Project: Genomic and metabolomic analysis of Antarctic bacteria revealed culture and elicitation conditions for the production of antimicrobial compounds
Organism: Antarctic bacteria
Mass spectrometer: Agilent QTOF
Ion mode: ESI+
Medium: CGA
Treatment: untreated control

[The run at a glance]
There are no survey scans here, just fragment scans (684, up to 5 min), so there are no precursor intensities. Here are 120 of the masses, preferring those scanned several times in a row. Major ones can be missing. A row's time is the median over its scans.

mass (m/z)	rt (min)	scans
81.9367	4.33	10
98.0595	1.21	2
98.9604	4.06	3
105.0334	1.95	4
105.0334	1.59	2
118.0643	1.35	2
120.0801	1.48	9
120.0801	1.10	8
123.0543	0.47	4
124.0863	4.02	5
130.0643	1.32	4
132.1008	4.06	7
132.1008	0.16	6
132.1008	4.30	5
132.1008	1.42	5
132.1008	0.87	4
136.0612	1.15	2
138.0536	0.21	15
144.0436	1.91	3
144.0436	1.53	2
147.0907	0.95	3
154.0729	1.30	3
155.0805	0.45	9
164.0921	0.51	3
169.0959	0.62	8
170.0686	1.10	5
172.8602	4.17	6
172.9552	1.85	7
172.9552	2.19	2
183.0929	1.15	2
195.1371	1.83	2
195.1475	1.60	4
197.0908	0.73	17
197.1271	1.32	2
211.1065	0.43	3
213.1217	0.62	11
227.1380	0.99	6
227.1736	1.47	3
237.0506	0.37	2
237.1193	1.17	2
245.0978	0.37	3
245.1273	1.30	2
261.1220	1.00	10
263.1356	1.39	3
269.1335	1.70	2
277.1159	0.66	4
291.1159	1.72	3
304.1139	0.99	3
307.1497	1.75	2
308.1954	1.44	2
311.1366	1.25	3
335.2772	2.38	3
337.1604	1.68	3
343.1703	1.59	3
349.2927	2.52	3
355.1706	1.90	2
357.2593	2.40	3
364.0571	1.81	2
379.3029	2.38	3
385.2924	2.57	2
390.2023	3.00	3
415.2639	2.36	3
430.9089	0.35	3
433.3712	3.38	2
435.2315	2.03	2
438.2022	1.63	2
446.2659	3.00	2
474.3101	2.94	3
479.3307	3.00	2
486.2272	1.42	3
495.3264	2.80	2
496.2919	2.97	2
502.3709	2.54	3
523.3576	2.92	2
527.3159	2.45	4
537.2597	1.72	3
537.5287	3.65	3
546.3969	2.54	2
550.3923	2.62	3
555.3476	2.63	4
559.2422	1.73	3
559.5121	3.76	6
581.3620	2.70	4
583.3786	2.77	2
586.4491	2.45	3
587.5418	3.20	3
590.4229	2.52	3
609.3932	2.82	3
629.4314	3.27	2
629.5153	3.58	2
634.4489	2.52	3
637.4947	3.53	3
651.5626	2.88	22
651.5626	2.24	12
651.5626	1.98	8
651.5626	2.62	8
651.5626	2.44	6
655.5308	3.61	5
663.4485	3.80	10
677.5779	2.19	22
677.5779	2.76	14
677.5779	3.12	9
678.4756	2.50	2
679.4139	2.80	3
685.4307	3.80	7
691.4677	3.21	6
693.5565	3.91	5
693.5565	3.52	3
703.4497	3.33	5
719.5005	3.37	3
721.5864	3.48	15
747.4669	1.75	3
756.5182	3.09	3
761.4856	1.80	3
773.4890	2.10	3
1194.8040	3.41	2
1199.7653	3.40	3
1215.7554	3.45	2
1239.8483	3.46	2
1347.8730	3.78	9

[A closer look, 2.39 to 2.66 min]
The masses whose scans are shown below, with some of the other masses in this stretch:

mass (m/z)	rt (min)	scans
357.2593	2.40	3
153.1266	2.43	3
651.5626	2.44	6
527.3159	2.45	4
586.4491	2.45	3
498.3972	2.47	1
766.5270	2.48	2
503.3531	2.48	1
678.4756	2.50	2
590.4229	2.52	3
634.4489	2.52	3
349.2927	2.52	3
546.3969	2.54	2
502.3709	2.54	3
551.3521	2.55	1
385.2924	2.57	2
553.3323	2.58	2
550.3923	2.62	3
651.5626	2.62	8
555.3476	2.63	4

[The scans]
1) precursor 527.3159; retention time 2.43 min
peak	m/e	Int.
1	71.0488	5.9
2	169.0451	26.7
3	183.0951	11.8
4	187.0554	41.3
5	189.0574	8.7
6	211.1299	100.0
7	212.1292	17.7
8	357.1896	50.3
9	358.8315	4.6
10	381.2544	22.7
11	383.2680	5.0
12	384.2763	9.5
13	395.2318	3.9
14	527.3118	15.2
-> [M+Na]+ of C26H48O9; probably Rha-C10-C10, CCCCCCCC(CC(=O)O)OC(=O)CC(CCCCCCC)OC1OC(C)C(O)C(O)C1O or a near isomer. Class: Fatty Acyls.
Assigned peaks:
m/z 71.0488 C4H7O+
m/z 169.0451 C6H10NaO4+
m/z 211.1299 C10H20NaO3+
m/z 527.3118 precursor

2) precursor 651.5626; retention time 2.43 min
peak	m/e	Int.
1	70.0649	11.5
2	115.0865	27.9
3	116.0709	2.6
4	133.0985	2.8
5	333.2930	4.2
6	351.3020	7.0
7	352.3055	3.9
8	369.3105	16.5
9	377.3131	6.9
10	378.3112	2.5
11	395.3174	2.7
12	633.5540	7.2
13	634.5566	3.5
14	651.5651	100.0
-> Likely formula C39H74N2O5 ([M+H]+, ion C39H75N2O5+). Class: Carboxylic acids and derivatives.
Possible structures for C39H74N2O5 [M+H]+ (probability):
CCCCCCC=CCCCCCCCC(CC(=O)NC(CCCN)C(=O)O)OC(=O)CCCCCCCCCCCCCCC (in silico), p=0.13
CCCCCCCCC=CC(CCCCCCC(=O)NC(CCCN)C(=O)O)OC(=O)CCCCCCCCCCCCCCC, p=0.06
none of these, p=0.81
Assigned peaks:
m/z 70.0649 C4H8N+
m/z 115.0865 C5H11N2O+
m/z 116.0709 C5H10NO2+
m/z 369.3105 C21H41N2O3+
m/z 377.3131 C23H41N2O2+
m/z 395.3174 C24H43O4+
m/z 633.5540 C39H73N2O4+ loss of H2O
m/z 651.5651 precursor

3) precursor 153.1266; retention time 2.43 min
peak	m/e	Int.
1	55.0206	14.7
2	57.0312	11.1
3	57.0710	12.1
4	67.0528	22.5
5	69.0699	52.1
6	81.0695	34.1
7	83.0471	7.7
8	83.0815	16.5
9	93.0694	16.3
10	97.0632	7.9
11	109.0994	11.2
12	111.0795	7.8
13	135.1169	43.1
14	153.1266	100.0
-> Ion formula C10H17O+; adduct and structure open.
Assigned peaks:
m/z 57.0710 C4H9+ loss of C6H8O
m/z 67.0528 C5H7+ loss of C5H10O
m/z 69.0699 C5H9+ loss of C5H8O
m/z 81.0695 C6H9+ loss of C4H8O
m/z 93.0694 C7H9+ loss of C3H8O
m/z 97.0632 C6H9O+ loss of C4H8
m/z 109.0994 C8H13+ loss of C2H4O
m/z 111.0795 C7H11O+ loss of C3H6
m/z 135.1169 C10H15+ loss of H2O
m/z 153.1266 precursor

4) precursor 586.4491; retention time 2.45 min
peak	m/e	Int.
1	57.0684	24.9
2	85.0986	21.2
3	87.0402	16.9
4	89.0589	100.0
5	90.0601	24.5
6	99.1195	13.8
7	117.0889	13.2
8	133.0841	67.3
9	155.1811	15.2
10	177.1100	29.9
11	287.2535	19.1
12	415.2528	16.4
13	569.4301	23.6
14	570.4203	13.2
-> Likely formula C29H60O10 ([M+NH4]+, ion C29H64NO10+). A better scan would help confirm this.
Possible structures for C29H60O10 [M+NH4]+ (probability):
CCCCCCCCCCCOCCOCCOCCOCCOCCOCCOCCOCCOCCO, p=0.35
CCCCCCCCCCCCCOCOCOCCOCCOCCOCCOCCOCCOCCO, p=0.08
CCCCCCOCCOCCOCCOCCOCCOCCOCCOCCOCCOCCCCC, p=0.03
none of these, p=0.54
Assigned peaks:
m/z 57.0684 C4H9+
m/z 89.0589 C4H9O2+
m/z 133.0841 C6H13O3+
m/z 177.1100 C8H17O4+
m/z 415.2528 C18H39O10+
m/z 570.4203 C28H60NO10+ loss of CH4

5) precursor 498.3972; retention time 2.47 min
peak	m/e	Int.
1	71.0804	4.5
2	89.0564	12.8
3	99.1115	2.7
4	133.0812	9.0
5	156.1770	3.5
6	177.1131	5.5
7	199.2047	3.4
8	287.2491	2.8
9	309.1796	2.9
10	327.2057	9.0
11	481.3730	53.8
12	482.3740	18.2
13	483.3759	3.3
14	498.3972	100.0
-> Likely formula C25H52O8 ([M+NH4]+, ion C25H56NO8+). Class: Organooxygen compounds. A better scan would help confirm this.
Possible structures for C25H52O8 [M+NH4]+ (probability):
CCCCCCCCCCCOCCOCCOCCOCCOCCOCCOCCO, p=0.42
none of these, p=0.58
Assigned peaks:
m/z 177.1131 C8H17O4+
m/z 199.2047 C13H27O+
m/z 481.3730 C25H53O8+ loss of NH3
m/z 498.3972 precursor

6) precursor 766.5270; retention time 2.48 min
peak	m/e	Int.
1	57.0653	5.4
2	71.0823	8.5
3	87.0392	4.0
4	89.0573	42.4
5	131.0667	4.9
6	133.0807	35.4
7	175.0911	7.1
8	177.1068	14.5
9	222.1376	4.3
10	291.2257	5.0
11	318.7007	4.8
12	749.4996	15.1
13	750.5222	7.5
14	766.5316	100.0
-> Likely formula C39H72O13 ([M+NH4]+, ion C39H76NO13+).

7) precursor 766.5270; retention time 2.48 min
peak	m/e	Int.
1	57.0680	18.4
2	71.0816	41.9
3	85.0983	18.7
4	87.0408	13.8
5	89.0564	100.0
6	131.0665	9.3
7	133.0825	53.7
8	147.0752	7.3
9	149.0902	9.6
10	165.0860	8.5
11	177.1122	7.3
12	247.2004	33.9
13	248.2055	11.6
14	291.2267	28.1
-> Ion formula C39H76NO13+; adduct and structure open. A better scan would help confirm this. Some main peaks are unassigned, so the spectrum may be mixed.

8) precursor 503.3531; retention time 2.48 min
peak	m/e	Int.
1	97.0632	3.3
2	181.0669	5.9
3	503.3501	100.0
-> Comes out with scan 5, and the two masses fit one molecule, C25H52O8, as [M+NH4]+ there and [M+Na]+ here. The ion is then C25H52NaO8+.

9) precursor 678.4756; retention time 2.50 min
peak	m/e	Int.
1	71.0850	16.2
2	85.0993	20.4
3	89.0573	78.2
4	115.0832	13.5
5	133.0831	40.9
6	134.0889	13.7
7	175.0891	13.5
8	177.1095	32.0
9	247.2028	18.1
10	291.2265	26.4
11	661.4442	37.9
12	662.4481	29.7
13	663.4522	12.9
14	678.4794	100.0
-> Ion formula probably C35H68NO11+.

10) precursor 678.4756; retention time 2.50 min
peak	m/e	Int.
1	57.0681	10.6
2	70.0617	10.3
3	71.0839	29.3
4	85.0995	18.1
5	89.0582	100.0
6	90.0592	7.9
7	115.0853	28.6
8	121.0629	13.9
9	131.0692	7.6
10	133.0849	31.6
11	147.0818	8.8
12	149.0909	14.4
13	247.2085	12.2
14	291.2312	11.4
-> Likely formula C35H64O11 ([M+NH4]+, ion C35H68NO11+).
Possible structures for C35H64O11 [M+NH4]+ (probability):
CCCCCCCCCc1ccc(OCCOCCOCCOCCOCCOCCOCCOCCOCCOCCO)cc1, p=0.29
CCCCCCC(C)(C)c1ccc(OCCOCCOCCOCCOCCOCCOCCOCCOCCOCCO)cc1, p=0.14
CC(C)C(C)CC(C)(C)c1ccc(OCCOCCOCCOCCOCCOCCOCCOCCOCCOCCO)cc1, p=0.06
CC(C)CCCCCCc1ccc(OCCOCCOCCOCCOCCOCCOCCOCCOCCOCCO)cc1, p=0.03
none of these, p=0.48
Assigned peaks:
m/z 57.0681 C4H9+
m/z 71.0839 C5H11+
m/z 85.0995 C6H13+
m/z 89.0582 C4H9O2+
m/z 121.0629 C8H9O+
m/z 131.0692 C6H11O3+
m/z 133.0849 C6H13O3+
m/z 291.2312 C19H31O2+

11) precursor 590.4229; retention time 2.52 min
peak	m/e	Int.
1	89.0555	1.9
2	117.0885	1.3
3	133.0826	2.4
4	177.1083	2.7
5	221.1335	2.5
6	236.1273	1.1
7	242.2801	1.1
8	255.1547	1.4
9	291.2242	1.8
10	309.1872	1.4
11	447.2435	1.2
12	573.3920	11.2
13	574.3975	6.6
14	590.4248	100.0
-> Ion formula probably C31H60NO9+. A better scan would help confirm this.
Assigned peaks:
m/z 221.1335 C17H17+
m/z 236.1273 C13H18NO3+
m/z 309.1872 C14H29O7+
m/z 573.3920 C31H57O9+ loss of NH3
m/z 574.3975 C30H56NO9+ loss of CH4
m/z 590.4248 precursor

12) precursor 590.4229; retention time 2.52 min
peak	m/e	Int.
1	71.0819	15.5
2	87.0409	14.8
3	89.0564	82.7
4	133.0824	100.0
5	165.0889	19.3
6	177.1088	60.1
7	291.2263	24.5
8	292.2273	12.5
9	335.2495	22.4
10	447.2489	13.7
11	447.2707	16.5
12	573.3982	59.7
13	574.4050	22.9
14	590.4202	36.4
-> Ion formula C31H60NO9+; adduct and structure open. A better scan would help confirm this. Some main peaks are unassigned, so the spectrum may be mixed.

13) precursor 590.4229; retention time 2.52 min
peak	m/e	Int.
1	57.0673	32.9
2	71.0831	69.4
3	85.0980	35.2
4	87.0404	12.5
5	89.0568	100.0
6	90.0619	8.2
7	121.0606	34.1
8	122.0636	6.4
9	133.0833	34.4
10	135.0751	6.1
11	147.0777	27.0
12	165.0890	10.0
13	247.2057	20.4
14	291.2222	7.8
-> Ion formula probably C31H60NO9+. A better scan would help confirm this. Some main peaks are unassigned, so the spectrum may be mixed.

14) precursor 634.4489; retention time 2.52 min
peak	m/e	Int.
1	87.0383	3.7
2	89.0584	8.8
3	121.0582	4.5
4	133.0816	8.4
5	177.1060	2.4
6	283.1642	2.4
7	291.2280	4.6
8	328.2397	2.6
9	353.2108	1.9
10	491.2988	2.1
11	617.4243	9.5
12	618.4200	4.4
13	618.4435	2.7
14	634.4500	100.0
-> Ion formula C33H64NO10+; adduct and structure open.

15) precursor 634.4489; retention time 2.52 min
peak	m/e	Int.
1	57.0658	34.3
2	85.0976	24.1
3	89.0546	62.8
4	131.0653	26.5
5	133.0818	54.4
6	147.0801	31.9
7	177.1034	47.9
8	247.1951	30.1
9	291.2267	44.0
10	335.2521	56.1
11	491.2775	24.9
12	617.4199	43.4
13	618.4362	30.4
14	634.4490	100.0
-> Ion formula C33H64NO10+; adduct and structure open. Some main peaks are unassigned, so the spectrum may be mixed.

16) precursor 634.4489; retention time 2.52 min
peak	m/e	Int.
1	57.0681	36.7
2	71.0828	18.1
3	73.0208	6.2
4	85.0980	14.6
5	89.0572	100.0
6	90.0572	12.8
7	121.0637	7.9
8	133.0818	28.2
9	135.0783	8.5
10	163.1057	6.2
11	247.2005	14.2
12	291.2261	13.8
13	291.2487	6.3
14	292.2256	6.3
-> Ion formula C33H64NO10+; adduct and structure open. A better scan would help confirm this. Some main peaks are unassigned, so the spectrum may be mixed.

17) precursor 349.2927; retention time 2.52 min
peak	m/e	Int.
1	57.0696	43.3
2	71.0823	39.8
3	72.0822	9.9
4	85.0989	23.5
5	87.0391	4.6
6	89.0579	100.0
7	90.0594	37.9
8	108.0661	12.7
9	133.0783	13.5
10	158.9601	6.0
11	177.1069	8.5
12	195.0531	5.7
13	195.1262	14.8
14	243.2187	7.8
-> Ion formula C19H41O5+; adduct and structure open. A better scan would help confirm this.
Assigned peaks:
m/z 57.0696 C4H9+

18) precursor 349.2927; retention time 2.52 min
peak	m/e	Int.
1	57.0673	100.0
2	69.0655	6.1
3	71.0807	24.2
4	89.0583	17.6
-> Ion formula C19H41O5+; adduct and structure open. A better scan would help confirm this. Some main peaks are unassigned, so the spectrum may be mixed.

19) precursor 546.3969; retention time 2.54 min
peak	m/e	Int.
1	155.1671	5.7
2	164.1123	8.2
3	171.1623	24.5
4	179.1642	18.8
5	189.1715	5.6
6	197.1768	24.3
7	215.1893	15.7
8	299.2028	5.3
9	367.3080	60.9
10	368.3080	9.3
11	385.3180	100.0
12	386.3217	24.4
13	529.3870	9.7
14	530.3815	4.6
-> Ion formula C29H56NO8+; adduct and structure open. A better scan would help confirm this.

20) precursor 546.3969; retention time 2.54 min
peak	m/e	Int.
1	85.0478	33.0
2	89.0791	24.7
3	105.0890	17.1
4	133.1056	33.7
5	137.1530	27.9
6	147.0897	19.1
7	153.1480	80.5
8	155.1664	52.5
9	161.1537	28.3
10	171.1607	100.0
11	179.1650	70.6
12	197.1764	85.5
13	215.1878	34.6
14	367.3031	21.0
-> Ion formula C29H56NO8+; adduct and structure open. A better scan would help confirm this.
Assigned peaks:
m/z 161.1537 C9H21O2+

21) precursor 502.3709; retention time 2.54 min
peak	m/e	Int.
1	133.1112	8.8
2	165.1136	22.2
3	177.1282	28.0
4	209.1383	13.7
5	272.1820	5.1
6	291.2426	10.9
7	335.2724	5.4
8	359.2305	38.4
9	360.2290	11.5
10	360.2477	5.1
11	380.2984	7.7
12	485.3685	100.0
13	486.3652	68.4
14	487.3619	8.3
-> Ion formula probably C27H52NO7+. A better scan would help confirm this.
Assigned peaks:
m/z 177.1282 C12H17O+
m/z 209.1383 C9H21O5+
m/z 272.1820 C14H26NO4+
m/z 380.2984 C19H42NO6+

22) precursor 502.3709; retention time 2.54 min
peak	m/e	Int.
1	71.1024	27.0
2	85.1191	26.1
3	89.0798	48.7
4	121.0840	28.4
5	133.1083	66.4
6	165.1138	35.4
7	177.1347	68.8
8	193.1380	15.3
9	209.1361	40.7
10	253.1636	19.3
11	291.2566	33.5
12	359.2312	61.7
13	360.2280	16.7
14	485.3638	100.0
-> Ion formula probably C27H52NO7+. A better scan would help confirm this.
Assigned peaks:
m/z 121.0840 C5H13O3+
m/z 209.1361 C9H21O5+
m/z 253.1636 C11H25O6+

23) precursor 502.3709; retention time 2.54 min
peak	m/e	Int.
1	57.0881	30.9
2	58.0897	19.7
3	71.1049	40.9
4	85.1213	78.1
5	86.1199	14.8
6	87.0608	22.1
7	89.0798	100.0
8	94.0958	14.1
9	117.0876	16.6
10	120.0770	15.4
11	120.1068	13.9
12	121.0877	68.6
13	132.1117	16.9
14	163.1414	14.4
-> Ion formula probably C27H52NO7+. A better scan would help confirm this. Some main peaks are unassigned, so the spectrum may be mixed.

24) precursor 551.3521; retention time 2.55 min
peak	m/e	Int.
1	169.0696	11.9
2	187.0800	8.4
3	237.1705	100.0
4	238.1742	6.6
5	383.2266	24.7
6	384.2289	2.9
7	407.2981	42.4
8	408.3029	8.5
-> Ion formula probably C29H52NaO8+. This ion alone may not settle the call.
Assigned peaks:
m/z 169.0696 C5H13O6+
m/z 237.1705 C11H25O5+
m/z 407.2981 C21H43O7+

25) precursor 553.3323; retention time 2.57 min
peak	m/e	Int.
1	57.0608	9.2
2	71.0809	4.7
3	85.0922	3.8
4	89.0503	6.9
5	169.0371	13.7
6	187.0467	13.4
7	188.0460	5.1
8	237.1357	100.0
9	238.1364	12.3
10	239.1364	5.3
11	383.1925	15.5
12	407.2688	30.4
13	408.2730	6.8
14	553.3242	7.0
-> Ion formula C28H50NaO9+; adduct and structure open. A better scan would help confirm this. Some main peaks are unassigned, so the spectrum may be mixed.

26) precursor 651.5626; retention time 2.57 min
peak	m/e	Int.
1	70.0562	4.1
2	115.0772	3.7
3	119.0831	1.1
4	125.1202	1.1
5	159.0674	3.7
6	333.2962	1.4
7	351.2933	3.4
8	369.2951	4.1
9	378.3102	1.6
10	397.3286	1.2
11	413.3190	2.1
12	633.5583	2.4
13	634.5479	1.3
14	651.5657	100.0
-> Ion formula C39H75N2O5+; adduct and structure open. Class: Carboxylic acids and derivatives. A better scan would help confirm this.
Assigned peaks:
m/z 333.2962 C19H41O4+
m/z 369.2951 C22H41O4+
m/z 397.3286 C24H45O4+
m/z 633.5583 C39H73N2O4+ loss of H2O
m/z 651.5657 precursor

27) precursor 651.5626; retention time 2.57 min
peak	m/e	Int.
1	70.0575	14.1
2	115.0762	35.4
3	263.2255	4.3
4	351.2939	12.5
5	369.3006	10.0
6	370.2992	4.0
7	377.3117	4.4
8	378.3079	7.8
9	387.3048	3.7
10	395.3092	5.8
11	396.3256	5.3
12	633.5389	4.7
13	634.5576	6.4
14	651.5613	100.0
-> [M+H]+ of C39H74N2O5; a weak lead is CCCCCCCCC=CCCCCCCCCCCCC(=O)OC(CCCCC)CCCCCC(=O)NC(CCCN)C(=O)O or something close to it. Class: Carboxylic acids and derivatives. A better scan would help confirm this.
Assigned peaks:
m/z 115.0762 C6H11O2+
m/z 369.3006 C22H41O4+
m/z 651.5613 precursor

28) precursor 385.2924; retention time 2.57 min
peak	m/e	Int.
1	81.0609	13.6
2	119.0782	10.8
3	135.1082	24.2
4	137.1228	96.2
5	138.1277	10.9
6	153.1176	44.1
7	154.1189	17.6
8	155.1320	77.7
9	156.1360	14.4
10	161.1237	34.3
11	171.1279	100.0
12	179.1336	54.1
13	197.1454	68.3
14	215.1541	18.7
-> Ion formula probably C20H42NaO5+. This ion alone may not settle the call. Some main peaks are unassigned, so the spectrum may be mixed.

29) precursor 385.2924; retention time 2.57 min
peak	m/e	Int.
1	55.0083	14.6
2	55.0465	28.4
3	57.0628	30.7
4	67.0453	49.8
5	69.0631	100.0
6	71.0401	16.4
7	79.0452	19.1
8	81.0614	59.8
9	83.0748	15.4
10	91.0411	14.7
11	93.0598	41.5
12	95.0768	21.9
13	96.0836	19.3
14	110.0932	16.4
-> Ion formula probably C20H42NaO5+. This ion alone may not settle the call. Some main peaks are unassigned, so the spectrum may be mixed.

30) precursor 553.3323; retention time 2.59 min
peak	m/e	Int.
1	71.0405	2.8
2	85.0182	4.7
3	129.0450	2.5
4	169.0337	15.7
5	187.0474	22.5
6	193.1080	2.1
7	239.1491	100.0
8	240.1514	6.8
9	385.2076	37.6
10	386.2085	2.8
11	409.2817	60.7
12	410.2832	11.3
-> Likely formula C28H50O9 ([M+Na]+, ion C28H50NaO9+). Class: Fatty Acyls. A better scan would help confirm this.
Assigned peaks:
m/z 169.0337 C4H9O7+
m/z 239.1491 C10H23O6+
m/z 409.2817 C20H41O8+

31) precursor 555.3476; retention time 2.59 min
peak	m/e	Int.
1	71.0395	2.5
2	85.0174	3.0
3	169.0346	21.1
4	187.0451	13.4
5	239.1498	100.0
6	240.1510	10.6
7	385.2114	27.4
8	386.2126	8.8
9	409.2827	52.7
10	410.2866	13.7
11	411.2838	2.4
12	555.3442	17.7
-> [M+Na]+ of C28H52O9; a weak lead is CCCCCCCCCC(CC(=O)OC(CCCCCCC)CC(=O)O)OC1OC(C)C(O)C(O)C1O or something close to it. Class: Fatty Acyls. A better scan would help confirm this.
Possible structures for C28H52O9 [M+Na]+ (probability):
CCCCCCCCCC(CC(=O)OC(CCCCCCC)CC(=O)O)OC1OC(C)C(O)C(O)C1O, p=0.31
CCCCCCCCCC(CC(=O)O)OC(=O)CC(CCCCCCC)OC1OC(C)C(O)C(O)C1O, p=0.08
none of these, p=0.61
Assigned peaks:
m/z 169.0346 C4H9O7+
m/z 187.0451 C4H11O8+
m/z 239.1498 C10H23O6+
m/z 555.3442 precursor

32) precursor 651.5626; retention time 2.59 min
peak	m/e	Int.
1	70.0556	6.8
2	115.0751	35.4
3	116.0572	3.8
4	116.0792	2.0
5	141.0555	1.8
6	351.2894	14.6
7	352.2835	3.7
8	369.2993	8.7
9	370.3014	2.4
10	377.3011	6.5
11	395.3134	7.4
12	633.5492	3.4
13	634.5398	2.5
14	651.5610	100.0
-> [M+H]+ of C39H74N2O5; a weak lead is CCCCCCCCC=CCCCCCCCCCCCC(=O)OC(CCCCC)CCCCCC(=O)NC(CCCN)C(=O)O or something close to it. Class: Carboxylic acids and derivatives. A better scan would help confirm this.
Assigned peaks:
m/z 115.0751 C6H11O2+
m/z 141.0555 C7H9O3+
m/z 351.2894 C22H39O3+
m/z 352.2835 C21H38NO3+
m/z 369.2993 C22H41O4+
m/z 395.3134 C24H43O4+
m/z 633.5492 C39H73N2O4+ loss of H2O
m/z 634.5398 C39H72NO5+ loss of NH3
m/z 651.5610 precursor

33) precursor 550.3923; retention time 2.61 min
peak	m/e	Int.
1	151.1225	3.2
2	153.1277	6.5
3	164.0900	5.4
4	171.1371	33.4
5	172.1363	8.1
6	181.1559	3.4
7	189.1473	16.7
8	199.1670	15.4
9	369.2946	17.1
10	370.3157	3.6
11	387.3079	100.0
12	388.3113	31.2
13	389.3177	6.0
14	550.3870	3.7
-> Elutes with scan 31, and the two masses fit one molecule, C28H52O9, as [M+Na]+ there and [M+NH4]+ here. Going by this scan only: [M+NH4]+ of C28H52O9; a weak lead is CCCCCCCCCCCC(CC(=O)OC(CCCCC)CC(=O)O)OC1OC(C)C(O)C(O)C1O or something close to it. Class: Fatty Acyls.
Assigned peaks:
m/z 153.1277 C10H17O+
m/z 164.0900 C6H14NO4+
m/z 171.1371 C10H19O2+
m/z 189.1473 C10H21O3+
m/z 199.1670 C12H23O2+
m/z 387.3079 C22H43O5+
m/z 550.3870 precursor

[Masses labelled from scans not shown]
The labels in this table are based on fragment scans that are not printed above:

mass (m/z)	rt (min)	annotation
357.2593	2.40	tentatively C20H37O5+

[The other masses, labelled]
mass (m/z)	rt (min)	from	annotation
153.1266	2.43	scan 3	C10H17O+
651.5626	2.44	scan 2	probably C39H74N2O5 [M+H]+
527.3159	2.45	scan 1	likely Rha-C10-C10 or an isomer, C26H48O9 [M+Na]+
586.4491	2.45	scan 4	probably C29H60O10 [M+NH4]+
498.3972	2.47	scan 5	probably C25H52O8 [M+NH4]+
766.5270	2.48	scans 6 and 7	probably C39H72O13 [M+NH4]+
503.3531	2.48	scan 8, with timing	probably [M+Na]+ of the molecule that gives 498.3972 (C25H52O8)
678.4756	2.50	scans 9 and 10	probably C35H64O11 [M+NH4]+, in a PEG-type series, so probably a contaminant
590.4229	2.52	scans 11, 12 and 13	tentatively C31H60NO9+, in a PEG-type series, so probably a contaminant
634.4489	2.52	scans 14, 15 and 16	probably C33H64NO10+, in a PEG-type series, so probably a contaminant
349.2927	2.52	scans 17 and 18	probably C19H41O5+
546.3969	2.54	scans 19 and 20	probably C29H56NO8+, in a PEG-type series, so probably a contaminant
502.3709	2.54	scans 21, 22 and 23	tentatively C27H52NO7+, in a PEG-type series, so probably a contaminant
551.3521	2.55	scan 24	tentatively C29H52NaO8+
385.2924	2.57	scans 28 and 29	tentatively C20H42NaO5+ (the spectrum may be mixed)
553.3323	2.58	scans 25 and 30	probably C28H50O9 [M+Na]+
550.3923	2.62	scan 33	tentatively CCCCCCCCCCCC(CC(=O)OC(CCCCC)CC(=O)O)OC1OC(C)C(O)C(O)C1O or an isomer, C28H52O9 [M+NH4]+
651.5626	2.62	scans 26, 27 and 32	tentatively CCCCCCCCC=CCCCCCCCCCCCC(=O)OC(CCCCC)CCCCCC(=O)NC(CCCN)C(=O)O or an isomer, C39H74N2O5 [M+H]+
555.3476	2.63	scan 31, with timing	tentatively CCCCCCCCCC(CC(=O)OC(CCCCCCC)CC(=O)O)OC1OC(C)C(O)C(O)C1O or an isomer, C28H52O9 [M+Na]+, though it may just be [M+Na]+ of the molecule that gives 550.3923 (C28H52O9)

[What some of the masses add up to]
- At 2.47 min, 2 masses probably come from one molecule, C25H52O8: 498.3972 [M+NH4]+ and 503.3531 [M+Na]+.